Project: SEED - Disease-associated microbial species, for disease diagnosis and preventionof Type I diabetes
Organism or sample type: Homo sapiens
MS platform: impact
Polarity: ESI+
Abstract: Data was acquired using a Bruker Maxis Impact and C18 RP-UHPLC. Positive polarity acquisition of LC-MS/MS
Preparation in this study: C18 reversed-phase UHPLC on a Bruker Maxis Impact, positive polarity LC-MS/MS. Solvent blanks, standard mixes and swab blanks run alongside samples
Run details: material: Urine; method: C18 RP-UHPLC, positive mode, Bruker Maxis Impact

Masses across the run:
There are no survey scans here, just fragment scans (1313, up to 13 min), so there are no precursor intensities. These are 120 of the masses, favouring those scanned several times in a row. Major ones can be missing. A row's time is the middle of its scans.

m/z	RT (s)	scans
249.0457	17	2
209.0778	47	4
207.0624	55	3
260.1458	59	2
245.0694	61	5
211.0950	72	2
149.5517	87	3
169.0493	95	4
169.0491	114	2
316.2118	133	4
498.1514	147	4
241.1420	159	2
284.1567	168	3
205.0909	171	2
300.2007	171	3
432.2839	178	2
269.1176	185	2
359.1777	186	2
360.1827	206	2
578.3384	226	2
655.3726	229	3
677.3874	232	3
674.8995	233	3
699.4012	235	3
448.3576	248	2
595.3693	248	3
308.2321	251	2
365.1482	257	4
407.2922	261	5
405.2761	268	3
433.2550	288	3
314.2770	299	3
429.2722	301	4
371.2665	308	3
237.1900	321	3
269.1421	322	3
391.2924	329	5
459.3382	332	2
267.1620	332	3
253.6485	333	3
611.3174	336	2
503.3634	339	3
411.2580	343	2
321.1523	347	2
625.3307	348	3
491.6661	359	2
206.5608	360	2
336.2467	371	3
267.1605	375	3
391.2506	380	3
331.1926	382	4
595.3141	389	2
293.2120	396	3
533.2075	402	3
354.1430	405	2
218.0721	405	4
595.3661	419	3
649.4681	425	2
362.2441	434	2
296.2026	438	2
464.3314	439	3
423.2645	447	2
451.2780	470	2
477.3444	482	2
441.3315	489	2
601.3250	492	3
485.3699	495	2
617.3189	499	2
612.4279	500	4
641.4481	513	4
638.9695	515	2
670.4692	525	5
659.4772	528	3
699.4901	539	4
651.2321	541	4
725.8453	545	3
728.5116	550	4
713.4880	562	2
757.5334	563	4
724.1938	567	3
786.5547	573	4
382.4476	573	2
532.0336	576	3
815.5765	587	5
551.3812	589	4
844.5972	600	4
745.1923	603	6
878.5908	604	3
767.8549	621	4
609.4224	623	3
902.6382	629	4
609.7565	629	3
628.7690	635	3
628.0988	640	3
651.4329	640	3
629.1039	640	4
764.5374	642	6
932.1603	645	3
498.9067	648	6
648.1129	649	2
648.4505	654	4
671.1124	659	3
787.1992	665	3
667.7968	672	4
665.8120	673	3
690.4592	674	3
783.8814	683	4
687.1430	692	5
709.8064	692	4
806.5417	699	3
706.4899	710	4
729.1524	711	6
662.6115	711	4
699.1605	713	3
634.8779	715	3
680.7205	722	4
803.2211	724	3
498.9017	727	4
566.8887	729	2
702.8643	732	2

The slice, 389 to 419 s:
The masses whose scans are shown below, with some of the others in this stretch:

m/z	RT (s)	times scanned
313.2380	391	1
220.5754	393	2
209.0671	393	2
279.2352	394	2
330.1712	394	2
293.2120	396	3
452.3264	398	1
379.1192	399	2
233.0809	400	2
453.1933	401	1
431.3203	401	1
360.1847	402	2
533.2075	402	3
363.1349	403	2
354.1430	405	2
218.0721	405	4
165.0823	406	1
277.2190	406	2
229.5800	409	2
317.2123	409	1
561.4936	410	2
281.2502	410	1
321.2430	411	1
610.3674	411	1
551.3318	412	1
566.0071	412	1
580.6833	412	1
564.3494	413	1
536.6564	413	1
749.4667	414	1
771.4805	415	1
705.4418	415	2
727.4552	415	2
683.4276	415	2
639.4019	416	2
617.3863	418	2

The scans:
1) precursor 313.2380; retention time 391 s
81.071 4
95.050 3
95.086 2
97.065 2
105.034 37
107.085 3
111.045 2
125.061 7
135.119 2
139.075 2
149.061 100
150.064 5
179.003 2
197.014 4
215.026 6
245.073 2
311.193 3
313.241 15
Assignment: Ion formula C18H33O4+; adduct and structure open. This scan alone may not settle the call.
Annotated peaks: 313.241 C18H33O4+ (precursor); 149.061 C9H9O2+; 125.061 C7H9O2+; 105.034 C7H5O+; 81.071 C6H9+

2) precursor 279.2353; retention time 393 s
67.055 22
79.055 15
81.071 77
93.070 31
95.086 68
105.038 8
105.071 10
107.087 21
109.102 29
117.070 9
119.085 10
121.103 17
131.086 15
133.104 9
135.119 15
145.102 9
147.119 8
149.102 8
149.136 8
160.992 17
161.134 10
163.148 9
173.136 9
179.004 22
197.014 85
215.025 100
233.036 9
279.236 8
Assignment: Ion formula C18H31O2+; adduct and structure open.
Annotated peaks: 163.148 C12H19+; 161.134 C12H17+; 145.102 C11H13+; 135.119 C10H15+; 131.086 C10H11+; 119.085 C9H11+; 117.070 C9H9+; 109.102 C8H13+; 107.087 C8H11+; 105.071 C8H9+; 95.086 C7H11+; 93.070 C7H9+; 81.071 C6H9+; 79.055 C6H7+; 67.055 C5H7+

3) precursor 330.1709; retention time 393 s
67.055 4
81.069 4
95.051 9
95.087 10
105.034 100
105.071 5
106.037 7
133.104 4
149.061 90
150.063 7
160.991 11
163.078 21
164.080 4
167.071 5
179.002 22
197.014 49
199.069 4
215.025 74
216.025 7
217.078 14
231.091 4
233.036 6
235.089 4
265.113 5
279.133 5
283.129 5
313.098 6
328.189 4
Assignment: Small ions: 95.087 C7H11+, 95.051 C6H7O+.

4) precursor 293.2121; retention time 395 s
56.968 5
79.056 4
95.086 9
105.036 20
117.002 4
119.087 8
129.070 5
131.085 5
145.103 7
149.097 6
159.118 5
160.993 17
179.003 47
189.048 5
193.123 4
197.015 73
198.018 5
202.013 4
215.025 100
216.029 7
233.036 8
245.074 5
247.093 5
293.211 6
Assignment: Best ion formula, uncertain: C18H29O3+. This scan alone may not settle the call. Some main peaks are unassigned, so the spectrum may be mixed.

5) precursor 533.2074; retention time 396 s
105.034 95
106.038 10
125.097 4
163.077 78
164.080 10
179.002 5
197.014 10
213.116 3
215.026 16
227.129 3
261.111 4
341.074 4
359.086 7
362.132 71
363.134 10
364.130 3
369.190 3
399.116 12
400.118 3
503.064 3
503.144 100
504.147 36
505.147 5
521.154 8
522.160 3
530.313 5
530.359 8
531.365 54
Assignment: Best ion formula, uncertain: C26H26FN8O4+. The call may need more than this one scan.
Annotated peaks: 125.097 C8H13O+
Candidates for C26H25FN8O4 [M+H]+, with the chance of each: 0.43 C#CCN(Cc1cc2c(=O)[nH]c(C)nc2cc1C)c1ccc(C(=O)NC(CCc2nn[nH]n2)C(=O)O)c(F)c1; 0.57 not listed

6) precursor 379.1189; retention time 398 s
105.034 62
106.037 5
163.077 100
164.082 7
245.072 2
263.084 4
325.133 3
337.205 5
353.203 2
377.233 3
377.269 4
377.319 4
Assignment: Likely formula C20H20O6 ([M+Na]+, ion C20H20NaO6+).
Annotated peaks: 163.077 C10H11O2+; 105.034 C7H5O+
Candidates for C20H20O6 [M+Na]+, with the chance of each: 0.06 CC(COC(=O)C(C)OC(=O)c1ccccc1)OC(=O)c1ccccc1 (in silico); 0.04 CC(COC(=O)c1ccccc1)OC(=O)C(C)OC(=O)c1ccccc1 (in silico); 0.90 not listed

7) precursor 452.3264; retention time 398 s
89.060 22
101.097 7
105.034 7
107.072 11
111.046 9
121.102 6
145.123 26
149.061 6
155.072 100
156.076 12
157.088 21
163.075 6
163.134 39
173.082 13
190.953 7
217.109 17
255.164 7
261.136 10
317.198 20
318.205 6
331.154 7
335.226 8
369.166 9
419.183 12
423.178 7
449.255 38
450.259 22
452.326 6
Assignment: Tentatively Bis[2-(2-butoxyethoxy)ethyl] hexandioate, CCCCOCCOCCOC(=O)CCCCC(=O)OCCOCCOCCCC (C22H42O8, [M+NH4]+). This scan alone may not settle the call.
Annotated peaks: 452.326 C22H46NO8+ (precursor); 217.109 C10H17O5+; 173.082 C8H13O4+; 163.134 C8H19O3+; 163.075 C10H11O2+; 157.088 C8H13O3+; 155.072 C8H11O3+; 149.061 C9H9O2+; 145.123 C8H17O2+; 121.102 C9H13+; 107.072 C4H11O3+; 105.034 C7H5O+; 101.097 C6H13O+; 89.060 C4H9O2+
Candidates for C22H42O8 [M+NH4]+, with the chance of each: 0.62 Bis[2-(2-butoxyethoxy)ethyl] hexandioate, CCCCOCCOCCOC(=O)CCCCC(=O)OCCOCCOCCCC; 0.06 bis[2-[2-(2-methylpropoxy)ethoxy]ethyl] hexanedioate, CC(C)COCCOCCOC(=O)CCCCC(=O)OCCOCCOCC(C)C; 0.03 bis[2-(2-butoxyethoxy)ethyl] 2-propylpropanedioate, CCCCOCCOCCOC(=O)C(CCC)C(=O)OCCOCCOCCCC; 0.29 not listed

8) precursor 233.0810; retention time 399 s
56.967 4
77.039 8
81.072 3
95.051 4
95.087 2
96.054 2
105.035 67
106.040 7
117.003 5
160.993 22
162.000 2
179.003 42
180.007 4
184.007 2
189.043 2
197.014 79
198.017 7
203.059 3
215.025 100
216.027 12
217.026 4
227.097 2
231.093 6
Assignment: Best ion formula, uncertain: C11H14NaO4+. This ion alone may not settle the call. Some main peaks are unassigned, so the spectrum may be mixed.

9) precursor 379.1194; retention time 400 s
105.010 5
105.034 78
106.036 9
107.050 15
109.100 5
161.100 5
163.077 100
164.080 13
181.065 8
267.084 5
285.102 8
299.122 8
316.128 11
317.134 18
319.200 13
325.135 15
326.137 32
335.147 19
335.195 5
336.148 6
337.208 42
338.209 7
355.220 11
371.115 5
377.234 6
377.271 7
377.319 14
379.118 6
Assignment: Likely formula C20H20O6 ([M+Na]+, ion C20H20NaO6+). This scan alone may not settle the call.
Annotated peaks: 379.118 C20H20NaO6+ (precursor); 181.065 C13H9O+; 163.077 C10H11O2+; 107.050 C7H7O+; 105.034 C7H5O+

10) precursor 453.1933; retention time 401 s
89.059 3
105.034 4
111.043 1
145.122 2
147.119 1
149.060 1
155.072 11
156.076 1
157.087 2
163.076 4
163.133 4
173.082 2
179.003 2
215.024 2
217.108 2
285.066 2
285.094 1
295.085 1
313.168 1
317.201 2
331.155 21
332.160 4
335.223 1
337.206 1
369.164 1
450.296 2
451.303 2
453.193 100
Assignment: Best ion formula, uncertain: C24H30NaO7+. This scan alone may not settle the call.
Annotated peaks: 453.193 C24H30NaO7+ (precursor); 369.164 C20H26NaO5+; 313.168 C16H25O6+; 217.108 C10H17O5+; 173.082 C8H13O4+; 163.133 C8H19O3+; 163.076 C10H11O2+; 157.087 C8H13O3+; 155.072 C8H11O3+; 149.060 C9H9O2+; 145.122 C8H17O2+; 105.034 C7H5O+
Candidates for C24H30O7 [M+Na]+, with the chance of each: 0.16 CC(COCCOCCOCC(C)OC(=O)c1ccccc1)OC(=O)c1ccccc1; 0.84 not listed

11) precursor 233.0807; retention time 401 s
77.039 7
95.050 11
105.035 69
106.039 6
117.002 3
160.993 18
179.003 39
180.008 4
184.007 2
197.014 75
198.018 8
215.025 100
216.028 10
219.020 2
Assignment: Best ion formula, uncertain: C11H14NaO4+. This ion alone may not settle the call. Some main peaks are unassigned, so the spectrum may be mixed.

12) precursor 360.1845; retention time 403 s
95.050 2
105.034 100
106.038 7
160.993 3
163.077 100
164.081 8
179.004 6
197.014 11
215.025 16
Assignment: Tentatively Di(propylene glycol) dibenzoate, CC(COCC(C)OC(=O)c1ccccc1)OC(=O)c1ccccc1 (C20H22O5, [M+NH4]+).
Annotated peaks: 163.077 C10H11O2+; 105.034 C7H5O+
Candidates for C20H22O5 [M+NH4]+, with the chance of each: 0.62 Di(propylene glycol) dibenzoate, CC(COCC(C)OC(=O)c1ccccc1)OC(=O)c1ccccc1; 0.14 2-(2-benzoyloxypropoxy)propyl benzoate, CC(COC(=O)c1ccccc1)OCC(C)OC(=O)c1ccccc1; 0.06 2-(1-benzoyloxypropan-2-yloxy)propyl benzoate, CC(COC(=O)c1ccccc1)OC(C)COC(=O)c1ccccc1; 0.04 3-(3-benzoyloxypropoxy)propyl benzoate, O=C(OCCCOCCCOC(=O)c1ccccc1)c1ccccc1; 0.14 not listed

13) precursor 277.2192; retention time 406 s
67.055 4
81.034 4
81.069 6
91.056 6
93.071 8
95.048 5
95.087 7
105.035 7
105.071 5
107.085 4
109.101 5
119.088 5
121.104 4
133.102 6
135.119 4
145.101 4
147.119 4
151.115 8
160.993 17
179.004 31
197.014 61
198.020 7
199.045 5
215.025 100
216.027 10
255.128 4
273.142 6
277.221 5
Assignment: Ion formula C18H29O2+; adduct and structure open. This scan alone may not settle the call. Some main peaks are unassigned, so the spectrum may be mixed.

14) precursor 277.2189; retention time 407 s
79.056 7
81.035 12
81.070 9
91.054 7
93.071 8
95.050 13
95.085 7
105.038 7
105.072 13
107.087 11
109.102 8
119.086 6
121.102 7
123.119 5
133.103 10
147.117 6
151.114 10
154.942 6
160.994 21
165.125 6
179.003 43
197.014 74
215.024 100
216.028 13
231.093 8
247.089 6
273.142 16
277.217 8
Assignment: Best ion formula, uncertain: C18H29O2+. Some main peaks are unassigned, so the spectrum may be mixed.

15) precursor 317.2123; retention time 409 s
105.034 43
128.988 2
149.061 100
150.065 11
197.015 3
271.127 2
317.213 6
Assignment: Best ion formula, uncertain: C18H30NaO3+. This ion alone may not settle the call.
Annotated peaks: 317.213 C18H30NaO3+ (precursor); 149.061 C9H9O2+; 105.034 C7H5O+

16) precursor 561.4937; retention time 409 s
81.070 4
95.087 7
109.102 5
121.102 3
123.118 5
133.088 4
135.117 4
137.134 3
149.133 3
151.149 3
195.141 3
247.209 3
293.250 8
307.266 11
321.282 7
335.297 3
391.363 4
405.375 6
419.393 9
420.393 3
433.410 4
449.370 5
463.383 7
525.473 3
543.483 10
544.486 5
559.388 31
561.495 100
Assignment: Ion formula C36H65O4+; adduct and structure open.
Annotated peaks: 561.495 C36H65O4+ (precursor); 543.483 C36H63O3+; 525.473 C36H61O2+; 463.383 C29H51O4+; 419.393 C28H51O2+; 405.375 C27H49O2+; 335.297 C22H39O2+; 321.282 C21H37O2+; 307.266 C20H35O2+; 293.250 C19H33O2+; 195.141 C12H19O2+; 151.149 C11H19+; 149.133 C11H17+; 137.134 C10H17+; 135.117 C10H15+; 123.118 C9H15+; 121.102 C9H13+; 109.102 C8H13+; 95.087 C7H11+; 81.070 C6H9+

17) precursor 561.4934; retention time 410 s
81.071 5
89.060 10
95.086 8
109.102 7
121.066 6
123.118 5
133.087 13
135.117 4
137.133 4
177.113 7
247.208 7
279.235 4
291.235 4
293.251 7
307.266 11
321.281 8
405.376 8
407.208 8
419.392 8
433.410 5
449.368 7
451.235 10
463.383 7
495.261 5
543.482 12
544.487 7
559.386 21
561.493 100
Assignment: Ion formula C36H65O4+; adduct and structure open. This scan alone may not settle the call.
Annotated peaks: 561.493 C36H65O4+ (precursor); 543.482 C36H63O3+; 463.383 C29H51O4+; 449.368 C28H49O4+; 433.410 C29H53O2+; 419.392 C28H51O2+; 405.376 C27H49O2+; 321.281 C21H37O2+; 307.266 C20H35O2+; 293.251 C19H33O2+; 291.235 C19H31O2+; 279.235 C18H31O2+; 247.208 C17H27O+; 137.133 C10H17+; 135.117 C10H15+; 123.118 C9H15+; 121.066 C8H9O+; 109.102 C8H13+; 95.086 C7H11+; 81.071 C6H9+

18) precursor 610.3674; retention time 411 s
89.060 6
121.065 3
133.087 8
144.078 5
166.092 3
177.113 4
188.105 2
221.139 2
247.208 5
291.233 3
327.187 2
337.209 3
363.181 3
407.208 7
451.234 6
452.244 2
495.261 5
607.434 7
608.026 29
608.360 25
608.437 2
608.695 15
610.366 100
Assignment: Best ion formula, uncertain: C33H48N5O6+. This ion alone may not settle the call.

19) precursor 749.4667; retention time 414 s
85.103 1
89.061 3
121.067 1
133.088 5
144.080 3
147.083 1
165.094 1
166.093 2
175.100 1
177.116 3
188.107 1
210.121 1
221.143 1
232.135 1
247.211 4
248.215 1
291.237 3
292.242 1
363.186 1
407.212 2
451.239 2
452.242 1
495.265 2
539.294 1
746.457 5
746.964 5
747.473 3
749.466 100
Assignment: Small ions: 89.061 C4H9O2+, 85.103 C6H13+. Often a marker: 89.061 (polyethylene glycol unit); isomers are possible.

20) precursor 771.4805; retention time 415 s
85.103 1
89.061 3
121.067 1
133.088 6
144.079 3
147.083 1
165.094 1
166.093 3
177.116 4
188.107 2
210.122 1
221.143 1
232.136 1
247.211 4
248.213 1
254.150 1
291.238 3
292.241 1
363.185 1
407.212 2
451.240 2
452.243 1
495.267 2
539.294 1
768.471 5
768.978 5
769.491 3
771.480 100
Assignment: Small ions: 89.061 C4H9O2+, 85.103 C6H13+. Often a marker: 89.061 (polyethylene glycol unit); isomers are possible.

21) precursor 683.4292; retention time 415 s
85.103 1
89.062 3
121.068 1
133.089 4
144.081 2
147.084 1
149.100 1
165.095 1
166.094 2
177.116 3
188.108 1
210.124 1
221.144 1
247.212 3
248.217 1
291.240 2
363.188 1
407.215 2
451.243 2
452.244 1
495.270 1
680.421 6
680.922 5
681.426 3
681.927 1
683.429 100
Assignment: Small ions: 89.062 C4H9O2+, 85.103 C6H13+. Often a marker: 89.062 (polyethylene glycol unit); isomers are possible.

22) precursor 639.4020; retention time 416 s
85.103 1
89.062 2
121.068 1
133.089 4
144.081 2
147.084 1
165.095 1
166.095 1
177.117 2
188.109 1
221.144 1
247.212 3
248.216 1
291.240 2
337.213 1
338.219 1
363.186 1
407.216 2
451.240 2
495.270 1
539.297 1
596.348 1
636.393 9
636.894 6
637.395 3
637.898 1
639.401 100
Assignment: Best ion formula, uncertain: C33H60NaO10+. This ion alone may not settle the call.

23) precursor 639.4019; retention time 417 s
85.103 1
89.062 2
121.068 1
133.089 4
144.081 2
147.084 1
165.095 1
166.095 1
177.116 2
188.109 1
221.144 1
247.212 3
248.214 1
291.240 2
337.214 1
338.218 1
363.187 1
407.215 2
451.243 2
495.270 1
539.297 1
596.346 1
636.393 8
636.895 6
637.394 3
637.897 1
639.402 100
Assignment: Best ion formula, uncertain: C33H60NaO10+. This ion alone may not settle the call.

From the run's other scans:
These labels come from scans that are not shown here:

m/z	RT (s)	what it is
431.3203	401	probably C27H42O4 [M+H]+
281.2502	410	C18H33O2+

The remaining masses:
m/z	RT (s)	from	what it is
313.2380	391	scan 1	probably C18H33O4+
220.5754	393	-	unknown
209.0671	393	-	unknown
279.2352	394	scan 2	C18H31O2+
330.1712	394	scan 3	unknown
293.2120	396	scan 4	tentatively C18H29O3+ (the spectrum may be mixed)
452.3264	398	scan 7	tentatively Bis[2-(2-butoxyethoxy)ethyl] hexandioate, C22H42O8 [M+NH4]+, usually a lab contaminant
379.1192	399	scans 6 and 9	probably C20H20O6 [M+Na]+
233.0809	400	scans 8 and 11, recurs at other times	tentatively C11H14NaO4+ (the spectrum may be mixed) (perhaps background, or a peak's tail)
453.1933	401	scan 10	tentatively C24H30NaO7+
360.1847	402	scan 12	tentatively Di(propylene glycol) dibenzoate, C20H22O5 [M+NH4]+, usually a lab contaminant
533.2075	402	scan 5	tentatively C26H26FN8O4+
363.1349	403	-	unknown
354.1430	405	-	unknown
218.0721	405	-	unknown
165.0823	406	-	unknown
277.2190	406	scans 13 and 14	probably C18H29O2+ (the spectrum may be mixed)
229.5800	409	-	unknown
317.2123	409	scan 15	tentatively C18H30NaO3+
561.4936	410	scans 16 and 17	C36H65O4+
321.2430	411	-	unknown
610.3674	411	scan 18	tentatively C33H48N5O6+
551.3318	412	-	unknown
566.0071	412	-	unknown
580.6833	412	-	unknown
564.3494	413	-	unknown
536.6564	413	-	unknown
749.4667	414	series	probably an ethoxylated polymer, in a series 44.026 Da apart in neutral mass
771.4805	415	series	probably an ethoxylated polymer, in a series 44.026 Da apart in neutral mass
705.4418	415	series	probably an ethoxylated polymer, in a series 44.026 Da apart in neutral mass
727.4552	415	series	probably an ethoxylated polymer, in a series 44.026 Da apart in neutral mass
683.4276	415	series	probably an ethoxylated polymer, in a series 44.026 Da apart in neutral mass
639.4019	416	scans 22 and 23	tentatively C33H60NaO10+
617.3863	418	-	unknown